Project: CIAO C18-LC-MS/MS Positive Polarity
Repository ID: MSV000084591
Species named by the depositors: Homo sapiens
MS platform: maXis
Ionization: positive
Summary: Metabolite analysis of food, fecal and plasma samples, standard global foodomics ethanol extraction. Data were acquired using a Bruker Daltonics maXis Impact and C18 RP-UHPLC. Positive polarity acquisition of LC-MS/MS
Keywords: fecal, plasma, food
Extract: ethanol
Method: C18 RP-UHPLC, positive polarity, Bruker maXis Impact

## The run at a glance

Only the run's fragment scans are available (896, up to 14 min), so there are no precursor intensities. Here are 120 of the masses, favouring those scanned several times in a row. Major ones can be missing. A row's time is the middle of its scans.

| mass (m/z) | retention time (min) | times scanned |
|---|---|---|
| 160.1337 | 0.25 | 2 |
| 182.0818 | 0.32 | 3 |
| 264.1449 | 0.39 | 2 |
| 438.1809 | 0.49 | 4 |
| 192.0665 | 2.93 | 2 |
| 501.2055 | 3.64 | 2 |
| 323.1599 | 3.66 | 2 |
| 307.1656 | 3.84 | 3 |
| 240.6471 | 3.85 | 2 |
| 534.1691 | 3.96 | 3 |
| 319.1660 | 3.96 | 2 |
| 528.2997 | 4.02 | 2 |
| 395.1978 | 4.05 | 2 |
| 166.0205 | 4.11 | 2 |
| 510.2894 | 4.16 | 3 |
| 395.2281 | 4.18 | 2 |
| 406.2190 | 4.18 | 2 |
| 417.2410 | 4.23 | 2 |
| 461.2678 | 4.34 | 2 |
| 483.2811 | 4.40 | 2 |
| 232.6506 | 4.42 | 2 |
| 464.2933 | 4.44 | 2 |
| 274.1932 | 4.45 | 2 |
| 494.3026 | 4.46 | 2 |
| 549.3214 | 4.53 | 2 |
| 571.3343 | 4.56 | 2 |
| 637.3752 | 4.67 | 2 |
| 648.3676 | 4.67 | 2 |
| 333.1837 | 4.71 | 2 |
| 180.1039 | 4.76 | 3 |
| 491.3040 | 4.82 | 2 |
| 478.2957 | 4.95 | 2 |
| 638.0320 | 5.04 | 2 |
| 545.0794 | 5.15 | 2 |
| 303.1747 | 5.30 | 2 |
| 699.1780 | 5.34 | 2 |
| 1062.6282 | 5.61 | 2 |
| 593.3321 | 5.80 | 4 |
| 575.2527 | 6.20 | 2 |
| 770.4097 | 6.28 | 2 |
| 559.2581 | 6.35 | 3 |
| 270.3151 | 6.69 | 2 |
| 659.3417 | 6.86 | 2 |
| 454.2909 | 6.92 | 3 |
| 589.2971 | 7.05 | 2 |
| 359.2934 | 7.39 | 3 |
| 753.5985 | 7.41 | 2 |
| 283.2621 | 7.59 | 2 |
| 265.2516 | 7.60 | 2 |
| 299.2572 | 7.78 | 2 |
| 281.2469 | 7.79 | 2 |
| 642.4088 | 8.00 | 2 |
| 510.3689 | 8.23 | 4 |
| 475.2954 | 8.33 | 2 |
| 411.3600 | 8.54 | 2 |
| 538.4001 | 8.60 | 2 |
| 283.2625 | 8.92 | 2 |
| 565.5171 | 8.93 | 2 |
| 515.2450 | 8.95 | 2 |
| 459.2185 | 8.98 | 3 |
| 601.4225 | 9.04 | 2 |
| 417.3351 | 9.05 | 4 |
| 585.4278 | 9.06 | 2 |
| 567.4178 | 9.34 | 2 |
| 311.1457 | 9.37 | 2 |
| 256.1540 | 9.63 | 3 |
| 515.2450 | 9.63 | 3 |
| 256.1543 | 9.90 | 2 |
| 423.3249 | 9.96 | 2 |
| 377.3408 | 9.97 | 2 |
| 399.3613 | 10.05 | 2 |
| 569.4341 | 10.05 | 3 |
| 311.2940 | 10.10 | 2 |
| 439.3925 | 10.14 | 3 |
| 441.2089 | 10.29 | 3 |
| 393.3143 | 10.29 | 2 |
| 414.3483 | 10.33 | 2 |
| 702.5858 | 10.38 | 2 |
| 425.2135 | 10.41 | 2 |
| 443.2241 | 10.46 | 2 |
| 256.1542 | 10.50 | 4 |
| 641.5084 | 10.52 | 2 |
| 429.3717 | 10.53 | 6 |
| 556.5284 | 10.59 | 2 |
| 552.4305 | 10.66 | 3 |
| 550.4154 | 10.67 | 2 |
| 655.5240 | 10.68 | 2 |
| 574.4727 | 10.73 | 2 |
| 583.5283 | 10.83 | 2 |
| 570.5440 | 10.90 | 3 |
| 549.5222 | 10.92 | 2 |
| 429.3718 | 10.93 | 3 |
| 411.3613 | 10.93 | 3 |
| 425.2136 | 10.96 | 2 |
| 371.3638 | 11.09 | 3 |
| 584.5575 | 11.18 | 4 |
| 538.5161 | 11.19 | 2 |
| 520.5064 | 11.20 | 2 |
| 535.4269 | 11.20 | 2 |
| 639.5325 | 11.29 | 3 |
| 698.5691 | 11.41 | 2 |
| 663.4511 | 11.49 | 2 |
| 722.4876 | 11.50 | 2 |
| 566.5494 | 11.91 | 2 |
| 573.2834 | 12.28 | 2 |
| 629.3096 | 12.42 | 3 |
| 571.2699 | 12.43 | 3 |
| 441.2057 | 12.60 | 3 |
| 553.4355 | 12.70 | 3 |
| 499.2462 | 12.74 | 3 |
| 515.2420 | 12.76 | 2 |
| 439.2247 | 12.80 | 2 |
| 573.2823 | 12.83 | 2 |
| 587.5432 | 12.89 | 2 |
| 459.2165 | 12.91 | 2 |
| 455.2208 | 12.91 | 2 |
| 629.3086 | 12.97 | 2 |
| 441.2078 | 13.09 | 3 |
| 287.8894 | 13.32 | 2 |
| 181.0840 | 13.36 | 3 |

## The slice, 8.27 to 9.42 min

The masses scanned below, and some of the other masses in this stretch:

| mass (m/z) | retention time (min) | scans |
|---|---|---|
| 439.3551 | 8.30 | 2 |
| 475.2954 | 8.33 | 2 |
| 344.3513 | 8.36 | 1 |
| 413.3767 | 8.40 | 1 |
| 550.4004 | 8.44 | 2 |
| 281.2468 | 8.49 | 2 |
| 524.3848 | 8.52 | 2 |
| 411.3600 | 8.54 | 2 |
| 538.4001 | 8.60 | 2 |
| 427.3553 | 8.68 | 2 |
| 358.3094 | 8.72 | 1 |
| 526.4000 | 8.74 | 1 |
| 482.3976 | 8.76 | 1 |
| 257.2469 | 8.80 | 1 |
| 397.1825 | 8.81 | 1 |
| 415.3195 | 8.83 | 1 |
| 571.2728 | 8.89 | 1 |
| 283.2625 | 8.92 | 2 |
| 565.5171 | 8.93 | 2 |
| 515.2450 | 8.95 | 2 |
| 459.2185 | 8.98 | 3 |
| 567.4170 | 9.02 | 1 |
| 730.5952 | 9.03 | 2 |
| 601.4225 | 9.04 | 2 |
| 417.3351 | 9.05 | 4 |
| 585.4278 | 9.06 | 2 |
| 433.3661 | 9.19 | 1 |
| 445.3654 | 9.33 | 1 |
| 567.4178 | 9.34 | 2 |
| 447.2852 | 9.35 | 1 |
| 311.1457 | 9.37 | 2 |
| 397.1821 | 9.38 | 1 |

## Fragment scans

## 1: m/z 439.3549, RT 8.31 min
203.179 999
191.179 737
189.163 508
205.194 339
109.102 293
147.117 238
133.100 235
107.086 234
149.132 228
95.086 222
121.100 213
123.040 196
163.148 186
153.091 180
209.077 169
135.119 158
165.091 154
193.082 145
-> Ion formula C30H47O2+; adduct and structure open. Likely class: Prenol lipids.
Peaks: 205.194: C15H25+; 203.179: C15H23+; 191.179: C14H23+; 189.163: C14H21+; 165.091: C10H13O2+; 163.148: C12H19+; 153.091: C9H13O2+; 149.132: C11H17+; 147.117: C11H15+; 133.100: C10H13+; 121.100: C9H13+; 109.102: C8H13+; 107.086: C8H11+; 95.086: C7H11+

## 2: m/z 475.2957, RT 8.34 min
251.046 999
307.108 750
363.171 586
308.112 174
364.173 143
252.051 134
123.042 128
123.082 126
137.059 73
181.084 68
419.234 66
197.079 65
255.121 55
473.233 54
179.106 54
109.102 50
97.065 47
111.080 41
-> C28H44O4P+; most likely C28H43O4P as [M+H]+. No structure assigned.
Peaks: 419.234: C24H36O4P+ (C4H8 lost); 363.171: C20H28O4P+; 307.108: C16H20O4P+; 251.046: C12H12O4P+; 111.080: C7H11O+; 97.065: C6H9O+
Ranked candidates for C28H43O4P [M+H]+: bis(2,4-ditert-butylphenyl) hydrogen phosphate, CC(C)(C)c1ccc(OP(=O)(O)Oc2ccc(C(C)(C)C)cc2C(C)(C)C)c(C(C)(C)C)c1 0.44; bis(2,6-ditert-butylphenyl) hydrogen phosphate, CC(C)(C)c1cccc(C(C)(C)C)c1OP(=O)(O)Oc1c(C(C)(C)C)cccc1C(C)(C)C 0.07; bis(4-tert-butylphenyl) 2-ethylhexyl phosphate, CCCCC(CC)COP(=O)(Oc1ccc(C(C)(C)C)cc1)Oc1ccc(C(C)(C)C)cc1 0.04; CC(C)(C)CC(C)(C)c1ccc(OP(=O)(O)Oc2ccc(C(C)(C)CC(C)(C)C)cc2)cc1 0.03; none of these 0.42

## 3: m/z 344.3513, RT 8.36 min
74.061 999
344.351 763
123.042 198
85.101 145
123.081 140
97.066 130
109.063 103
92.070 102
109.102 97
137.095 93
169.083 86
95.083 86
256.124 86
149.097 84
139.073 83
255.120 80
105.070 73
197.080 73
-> Ion formula probably C21H46NO2+.
Peaks: 344.351: precursor; 109.102: C8H13+; 97.066: C6H9O+; 92.070: C3H10NO2+; 85.101: C6H13+; 74.061: C3H8NO+

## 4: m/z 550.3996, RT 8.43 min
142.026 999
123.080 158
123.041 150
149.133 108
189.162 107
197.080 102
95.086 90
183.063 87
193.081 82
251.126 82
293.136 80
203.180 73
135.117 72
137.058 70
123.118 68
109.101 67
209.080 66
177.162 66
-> Small ions: 149.133 C11H17+, 135.117 C10H15+, 123.118 C9H15+, 109.101 C8H13+, 95.086 C7H11+.

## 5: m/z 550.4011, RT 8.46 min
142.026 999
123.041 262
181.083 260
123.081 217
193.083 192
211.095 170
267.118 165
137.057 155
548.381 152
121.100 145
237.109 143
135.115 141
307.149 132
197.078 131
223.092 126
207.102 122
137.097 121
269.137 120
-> Small ions: 137.097 C9H13O+.

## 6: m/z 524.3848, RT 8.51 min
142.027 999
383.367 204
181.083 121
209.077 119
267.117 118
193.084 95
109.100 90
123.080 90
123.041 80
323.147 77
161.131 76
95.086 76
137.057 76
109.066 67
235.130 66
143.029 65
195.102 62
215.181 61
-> Ion formula C30H55NO4P+; adduct and structure open.
Peaks: 383.367: C28H47+; 161.131: C12H17+; 142.027: C2H9NO4P+; 109.100: C8H13+; 109.066: C7H9O+; 95.086: C7H11+

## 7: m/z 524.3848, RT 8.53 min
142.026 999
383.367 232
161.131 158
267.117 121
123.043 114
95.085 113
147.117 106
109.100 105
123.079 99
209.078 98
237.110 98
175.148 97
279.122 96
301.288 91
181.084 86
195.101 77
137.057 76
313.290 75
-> Ion formula probably C30H55NO4P+.
Peaks: 383.367: C28H47+; 313.290: C23H37+; 301.288: C22H37+; 175.148: C13H19+; 147.117: C11H15+; 142.026: C2H9NO4P+; 109.100: C8H13+; 95.085: C7H11+

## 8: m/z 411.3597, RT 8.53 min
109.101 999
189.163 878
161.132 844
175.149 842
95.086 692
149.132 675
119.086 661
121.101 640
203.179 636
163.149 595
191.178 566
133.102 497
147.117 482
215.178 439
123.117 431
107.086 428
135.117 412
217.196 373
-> C29H47O+; most likely C29H46O as [M+H]+. No structure assigned.
Peaks: 217.196: C16H25+; 215.178: C16H23+; 203.179: C15H23+; 189.163: C14H21+; 175.149: C13H19+; 163.149: C12H19+; 161.132: C12H17+; 149.132: C11H17+; 147.117: C11H15+; 135.117: C10H15+; 133.102: C10H13+; 123.117: C9H15+; 121.101: C9H13+; 119.086: C9H11+; 109.101: C8H13+; 107.086: C8H11+; 95.086: C7H11+
Ranked candidates for C29H46O [M+H]+: CC1(C)CCC2CCC3(C)C(=CCC4C5(C)CCC(=O)C(C)(C)C5CCC43C)C2C1 0.29; CC1CCC2(C)CCC3(C)C(=CCC4C5(C)CCC(=O)C(C)C5CCC43C)C2C1C 0.03; none of these 0.68

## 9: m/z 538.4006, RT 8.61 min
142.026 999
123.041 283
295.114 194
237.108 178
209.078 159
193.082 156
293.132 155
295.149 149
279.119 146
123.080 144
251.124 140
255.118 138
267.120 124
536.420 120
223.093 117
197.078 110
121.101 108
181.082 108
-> Small ions: 121.101 C9H13+.

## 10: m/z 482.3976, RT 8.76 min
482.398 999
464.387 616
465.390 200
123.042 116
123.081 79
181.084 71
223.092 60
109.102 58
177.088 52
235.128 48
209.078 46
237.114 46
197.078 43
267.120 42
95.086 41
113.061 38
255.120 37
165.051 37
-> Mass differences fit H2O to 464.387. Small ions: 113.061 C6H9O2+, 109.102 C8H13+, 95.086 C7H11+.

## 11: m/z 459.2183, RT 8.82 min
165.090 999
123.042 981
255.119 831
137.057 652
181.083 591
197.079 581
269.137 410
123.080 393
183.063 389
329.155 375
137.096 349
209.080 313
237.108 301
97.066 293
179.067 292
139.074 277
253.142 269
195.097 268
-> Probably not a sample metabolite as such: magnesium adduct ion, MgC16H38N3O8Cl+.

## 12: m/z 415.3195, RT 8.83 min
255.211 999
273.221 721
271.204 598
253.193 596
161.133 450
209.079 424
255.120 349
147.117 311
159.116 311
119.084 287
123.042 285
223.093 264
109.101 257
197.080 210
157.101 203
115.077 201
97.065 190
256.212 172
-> Ion formula C27H43O3+; adduct and structure open.
Peaks: 273.221: C19H29O+; 255.211: C19H27+; 161.133: C12H17+; 159.116: C12H15+; 157.101: C12H13+; 147.117: C11H15+; 109.101: C8H13+; 97.065: C6H9O+
Ranked candidates: diosgenin, CC1CCC2(OC1)OC1CC3C4CC=C5CC(O)CCC5(C)C4CCC3(C)C1C2C as [M+H]+ 0.21; Gitogenin, CC1CCC2(OC1)OC1CC3C4CCC5CC(O)C(O)CC5(C)C4CCC3(C)C1C2C as [M+H-H2O]+ 0.08; 3beta-HYDROXYISOALLOSPIROST-9(11)-ENE, CC1CCC2(OC1)OC1CC3C4CCC5CC(O)CCC5(C)C4=CCC3(C)C1C2C as [M+H]+ 0.08; 5beta-spirostan-1beta,3alpha-diol, CC1CCC2(OC1)OC1CC3C4CCC5CC(O)CC(O)C5(C)C4CCC3(C)C1C2C as [M+H-H2O]+ 0.04; Chlorogenin, CC1CCC2(OC1)OC1CC3C4CC(O)C5CC(O)CCC5(C)C4CCC3(C)C1C2C as [M+H-H2O]+ 0.04; none of these 0.55

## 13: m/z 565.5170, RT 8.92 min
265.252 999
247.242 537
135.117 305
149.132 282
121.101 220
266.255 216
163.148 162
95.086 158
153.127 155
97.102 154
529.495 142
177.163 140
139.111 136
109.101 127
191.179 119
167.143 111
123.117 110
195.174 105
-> Ion formula C36H69O4+; adduct and structure open. Likely class: Fatty Acyls.
Peaks: 529.495: C36H65O2+ (2 H2O lost); 265.252: C18H33O+; 247.242: C18H31+; 195.174: C13H23O+; 191.179: C14H23+; 177.163: C13H21+; 167.143: C11H19O+; 163.148: C12H19+; 153.127: C10H17O+; 149.132: C11H17+; 139.111: C9H15O+; 135.117: C10H15+; 123.117: C9H15+; 121.101: C9H13+; 109.101: C8H13+; 97.102: C7H13+; 95.086: C7H11+

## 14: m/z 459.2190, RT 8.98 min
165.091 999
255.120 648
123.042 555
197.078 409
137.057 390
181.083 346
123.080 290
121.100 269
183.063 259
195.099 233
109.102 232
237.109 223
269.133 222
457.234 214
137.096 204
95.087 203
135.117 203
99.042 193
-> Ion formula probably C20H36NaO10+. This ion alone may not settle the call.
Peaks: 255.120: C11H20NaO5+; 237.109: C11H18NaO4+; 197.078: C8H14NaO4+; 195.099: C9H16NaO3+; 183.063: C7H12NaO4+; 181.083: C8H14NaO3+; 165.091: C10H13O2+; 137.096: C9H13O+; 137.057: C6H10NaO2+; 135.117: C10H15+; 121.100: C9H13+; 109.102: C8H13+; 99.042: C3H8NaO2+; 95.087: C7H11+

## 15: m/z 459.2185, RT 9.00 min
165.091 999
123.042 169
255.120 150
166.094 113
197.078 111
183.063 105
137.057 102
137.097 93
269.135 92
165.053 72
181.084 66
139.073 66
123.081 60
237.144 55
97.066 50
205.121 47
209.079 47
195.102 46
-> Ion formula probably C20H36NaO10+. This ion alone may not settle the call.
Peaks: 269.135: C12H22NaO5+; 255.120: C11H20NaO5+; 209.079: C9H14NaO4+; 205.121: C13H17O2+; 197.078: C8H14NaO4+; 195.102: C11H15O3+; 183.063: C7H12NaO4+; 181.084: C8H14NaO3+; 165.091: C10H13O2+; 165.053: C7H10NaO3+; 139.073: C6H12NaO2+; 137.097: C9H13O+; 137.057: C6H10NaO2+; 97.066: C6H9O+

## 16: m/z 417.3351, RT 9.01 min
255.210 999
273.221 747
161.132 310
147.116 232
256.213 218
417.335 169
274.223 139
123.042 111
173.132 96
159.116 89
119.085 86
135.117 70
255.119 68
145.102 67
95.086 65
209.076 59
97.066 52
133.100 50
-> Formula C27H44O3, ion [M+H]+. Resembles Tigogenin (CC1CCC2(OC1)OC1CC3C4CCC5CC(O)CCC5(C)C4CCC3(C)C1C2C) but not peak for peak; possibly an isomer.
Peaks: 417.335: precursor; 273.221: C19H29O+; 255.210: C19H27+; 173.132: C13H17+; 161.132: C12H17+; 159.116: C12H15+; 147.116: C11H15+; 145.102: C11H13+; 135.117: C10H15+; 97.066: C6H9O+; 95.086: C7H11+

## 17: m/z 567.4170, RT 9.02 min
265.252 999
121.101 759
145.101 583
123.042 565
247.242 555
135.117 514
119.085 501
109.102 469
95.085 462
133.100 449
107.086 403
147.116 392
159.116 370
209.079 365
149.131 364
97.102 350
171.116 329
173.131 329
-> Ion formula probably C40H55O2+. This ion alone may not settle the call.
Peaks: 265.252: C18H33O+; 247.242: C18H31+; 171.116: C13H15+; 147.116: C11H15+; 145.101: C11H13+; 135.117: C10H15+; 133.100: C10H13+; 121.101: C9H13+; 119.085: C9H11+; 109.102: C8H13+; 107.086: C8H11+; 97.102: C7H13+; 95.085: C7H11+

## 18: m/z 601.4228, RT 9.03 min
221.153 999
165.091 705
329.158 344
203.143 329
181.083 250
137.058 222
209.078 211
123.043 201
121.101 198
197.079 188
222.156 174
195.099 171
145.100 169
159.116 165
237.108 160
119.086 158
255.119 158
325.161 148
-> Ion formula C40H57O4+; adduct and structure open.

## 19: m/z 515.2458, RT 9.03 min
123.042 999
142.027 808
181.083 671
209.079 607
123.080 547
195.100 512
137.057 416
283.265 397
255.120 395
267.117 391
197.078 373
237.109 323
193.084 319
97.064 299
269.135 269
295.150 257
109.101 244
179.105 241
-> Small ions: 109.101 C8H13+.

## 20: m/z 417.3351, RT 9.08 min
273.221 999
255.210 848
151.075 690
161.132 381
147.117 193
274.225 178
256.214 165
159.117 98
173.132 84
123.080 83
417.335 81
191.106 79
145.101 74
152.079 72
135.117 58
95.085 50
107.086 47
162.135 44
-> C27H44O3, [M+H]+: Tigogenin or an isomer (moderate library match). CC1CCC2(OC1)OC1CC3C4CCC5CC(O)CCC5(C)C4CCC3(C)C1C2C.
Peaks: 417.335: precursor; 273.221: C19H29O+; 255.210: C19H27+; 173.132: C13H17+; 161.132: C12H17+; 159.117: C12H15+; 147.117: C11H15+; 145.101: C11H13+; 135.117: C10H15+; 95.085: C7H11+

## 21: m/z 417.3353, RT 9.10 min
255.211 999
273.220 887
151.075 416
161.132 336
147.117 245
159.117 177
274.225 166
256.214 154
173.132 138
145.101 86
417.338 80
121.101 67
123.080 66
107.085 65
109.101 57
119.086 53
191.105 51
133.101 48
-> [M+H]+ of C27H44O3. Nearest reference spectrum Tigogenin, CC1CCC2(OC1)OC1CC3C4CCC5CC(O)CCC5(C)C4CCC3(C)C1C2C; the fit is partial, so an isomer is as likely. Belongs to Lipids and lipid-like molecules > Prenol lipids.
Peaks: 417.338: precursor; 273.220: C19H29O+; 255.211: C19H27+; 173.132: C13H17+; 161.132: C12H17+; 159.117: C12H15+; 147.117: C11H15+; 145.101: C11H13+; 133.101: C10H13+; 121.101: C9H13+; 109.101: C8H13+

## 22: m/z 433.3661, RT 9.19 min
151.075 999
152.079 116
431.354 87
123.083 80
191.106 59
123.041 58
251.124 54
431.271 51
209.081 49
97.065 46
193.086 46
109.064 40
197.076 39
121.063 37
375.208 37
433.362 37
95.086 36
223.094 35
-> C28H49O3+; most likely C28H48O3 as [M+H]+. No structure assigned. Likely class: Prenol lipids. This scan alone may not settle the call.
Peaks: 433.362: precursor; 193.086: C11H13O3+; 191.106: C12H15O2+; 151.075: C9H11O2+; 97.065: C6H9O+
Ranked candidates for C28H48O3 [M+H]+: 13'-Hydroxy-gamma-tocopherol, Cc1c(O)cc2c(c1C)OC(C)(CCCC(C)CCCC(C)CCCC(C)CO)CC2 0.28; Cc1cc(O)c(C)c2c1OC(C)(CCCC(C)CCCC(C)CCCC(C)CO)CC2 (in silico) 0.04; none of these 0.68

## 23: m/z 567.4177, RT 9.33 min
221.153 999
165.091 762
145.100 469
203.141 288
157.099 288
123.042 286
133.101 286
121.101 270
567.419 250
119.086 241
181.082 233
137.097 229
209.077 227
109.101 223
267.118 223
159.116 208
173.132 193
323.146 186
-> Ion formula C40H55O2+; adduct and structure open.
Peaks: 567.419: precursor; 267.118: C21H15+; 221.153: C14H21O2+; 173.132: C13H17+; 165.091: C10H13O2+; 159.116: C12H15+; 145.100: C11H13+; 137.097: C9H13O+; 133.101: C10H13+; 121.101: C9H13+; 119.086: C9H11+; 109.101: C8H13+
Ranked candidates for C40H54O2 [M+H]+: CC(C=CC=C(C)C=CC1=C(C)CC(O)CC1(C)C)=CC=CC=C(C)C=CC=C(C)C=CC1C(C)=CC(=O)CC1(C)C 0.13; none of these 0.87

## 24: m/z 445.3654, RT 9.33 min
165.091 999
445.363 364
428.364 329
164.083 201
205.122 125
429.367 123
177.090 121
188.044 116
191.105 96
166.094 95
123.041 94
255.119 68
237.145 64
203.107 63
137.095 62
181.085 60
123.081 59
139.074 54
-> C29H49O3+; most likely C29H48O3 as [M+H]+. No structure assigned. Likely class: Prenol lipids.
Peaks: 445.363: precursor; 428.364: C29H48O2+•; 205.122: C13H17O2+; 203.107: C13H15O2+; 181.085: C10H13O3+; 165.091: C10H13O2+; 164.083: C10H12O2+•; 137.095: C9H13O+
Ranked candidates for C29H48O3 [M+H]+: Cc1c(C)c2c(c(C)c1O)CC(=O)C(C)(CCCC(C)CCCC(C)CCCC(C)C)O2 0.17; Cc1c(C)c2c(c(C)c1O)CCC(C)(CCCC(C)CCCC(C)CCCC1(C)CO1)O2 (in silico) 0.06; none of these 0.77

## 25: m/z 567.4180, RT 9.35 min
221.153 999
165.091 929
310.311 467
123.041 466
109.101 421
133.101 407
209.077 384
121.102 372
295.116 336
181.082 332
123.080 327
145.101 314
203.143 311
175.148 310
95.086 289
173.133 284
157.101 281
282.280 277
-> Ion formula probably C40H55O2+. Likely class: Prenol lipids.
Peaks: 221.153: C14H21O2+; 203.143: C14H19O+; 175.148: C13H19+; 173.133: C13H17+; 165.091: C10H13O2+; 157.101: C12H13+; 145.101: C11H13+; 133.101: C10H13+; 121.102: C9H13+; 109.101: C8H13+; 95.086: C7H11+
Ranked candidates: Lutein 5,6-epoxide, CC(C=CC=C(C)C=CC1C(C)=CC(O)CC1(C)C)=CC=CC=C(C)C=CC=C(C)C=CC12OC1(C)CC(O)CC2(C)C as [M+H-H2O]+ 0.05; CC(C)=CCCC(C)=CC=CC(C)=CC=CC(C)=CC=CC=C(C)C=CC=C(C)C=CC=C(C)C(=O)C(O)C=C(C)C as [M+H]+ 0.04; 4-Oxogazaniaxanthin, CC(C)=CCCC(C)=CC=CC(C)=CC=CC(C)=CC=CC=C(C)C=CC=C(C)C=CC1=C(C)C(=O)C(O)CC1(C)C as [M+H]+ 0.04; none of these 0.87

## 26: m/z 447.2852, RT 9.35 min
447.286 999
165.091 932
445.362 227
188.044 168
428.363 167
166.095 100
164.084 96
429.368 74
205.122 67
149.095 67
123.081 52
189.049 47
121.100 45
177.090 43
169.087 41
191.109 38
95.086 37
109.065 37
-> Ion formula probably C28H40NaO3+.
Peaks: 447.286: precursor; 205.122: C13H17O2+; 188.044: C9H9NaO3+•; 177.090: C9H14NaO2+; 169.087: C9H13O3+; 165.091: C10H13O2+; 164.084: C10H12O2+•; 109.065: C7H9O+; 95.086: C7H11+

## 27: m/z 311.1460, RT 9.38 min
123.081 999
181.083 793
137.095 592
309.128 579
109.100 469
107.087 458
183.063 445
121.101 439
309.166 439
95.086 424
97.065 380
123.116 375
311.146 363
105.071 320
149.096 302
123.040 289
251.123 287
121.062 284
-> Small ions: 149.096 C10H13O+, 121.101 C9H13+, 109.100 C8H13+, 95.086 C7H11+.

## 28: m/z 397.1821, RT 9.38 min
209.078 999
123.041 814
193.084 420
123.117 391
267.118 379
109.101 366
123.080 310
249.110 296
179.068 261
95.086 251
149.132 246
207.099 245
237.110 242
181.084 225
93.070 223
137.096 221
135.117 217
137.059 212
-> C18H30NaO8+; most likely C18H30O8 as [M+Na]+. No structure assigned.
Peaks: 249.110: C12H18NaO4+; 237.110: C11H18NaO4+; 209.078: C9H14NaO4+; 207.099: C10H16NaO3+; 193.084: C9H14NaO3+; 181.084: C8H14NaO3+; 179.068: C8H12NaO3+; 149.132: C11H17+; 137.096: C9H13O+; 135.117: C10H15+; 123.117: C9H15+; 109.101: C8H13+; 95.086: C7H11+; 93.070: C7H9+

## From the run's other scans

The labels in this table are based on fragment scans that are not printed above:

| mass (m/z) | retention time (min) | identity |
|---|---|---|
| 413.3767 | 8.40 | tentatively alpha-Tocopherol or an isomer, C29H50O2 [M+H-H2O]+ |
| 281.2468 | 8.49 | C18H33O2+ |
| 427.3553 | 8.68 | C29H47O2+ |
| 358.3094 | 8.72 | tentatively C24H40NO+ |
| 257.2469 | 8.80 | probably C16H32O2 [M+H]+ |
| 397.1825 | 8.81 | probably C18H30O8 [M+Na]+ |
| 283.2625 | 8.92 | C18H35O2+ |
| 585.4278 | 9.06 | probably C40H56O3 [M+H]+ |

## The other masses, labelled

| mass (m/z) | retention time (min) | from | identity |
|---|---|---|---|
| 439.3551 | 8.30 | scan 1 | C30H47O2+ |
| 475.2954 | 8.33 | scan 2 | probably C28H43O4P [M+H]+ |
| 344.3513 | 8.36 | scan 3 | tentatively C21H46NO2+ |
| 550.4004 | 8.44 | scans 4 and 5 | unknown |
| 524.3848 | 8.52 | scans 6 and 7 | C30H55NO4P+ |
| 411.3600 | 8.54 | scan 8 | probably C29H46O [M+H]+ |
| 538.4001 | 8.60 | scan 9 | unknown |
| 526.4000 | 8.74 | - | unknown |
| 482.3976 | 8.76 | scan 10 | unknown |
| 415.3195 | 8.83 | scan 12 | C27H43O3+ |
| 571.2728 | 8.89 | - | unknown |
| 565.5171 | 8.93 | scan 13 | C36H69O4+ |
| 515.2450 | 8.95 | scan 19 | unknown |
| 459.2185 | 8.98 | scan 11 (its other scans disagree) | probably a magnesium adduct ion |
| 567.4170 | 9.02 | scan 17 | tentatively C40H55O2+ |
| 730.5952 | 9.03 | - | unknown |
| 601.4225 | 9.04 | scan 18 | probably C40H57O4+ |
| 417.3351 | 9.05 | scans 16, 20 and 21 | tentatively Tigogenin or an isomer, C27H44O3 [M+H]+ |
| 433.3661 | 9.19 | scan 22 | probably C28H48O3 [M+H]+ |
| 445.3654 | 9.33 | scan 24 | probably C29H48O3 [M+H]+ |
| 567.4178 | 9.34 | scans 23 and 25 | C40H55O2+ |
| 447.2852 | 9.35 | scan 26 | tentatively C28H40NaO3+ |
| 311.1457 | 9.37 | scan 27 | unknown |
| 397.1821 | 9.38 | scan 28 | probably C18H30O8 [M+Na]+ |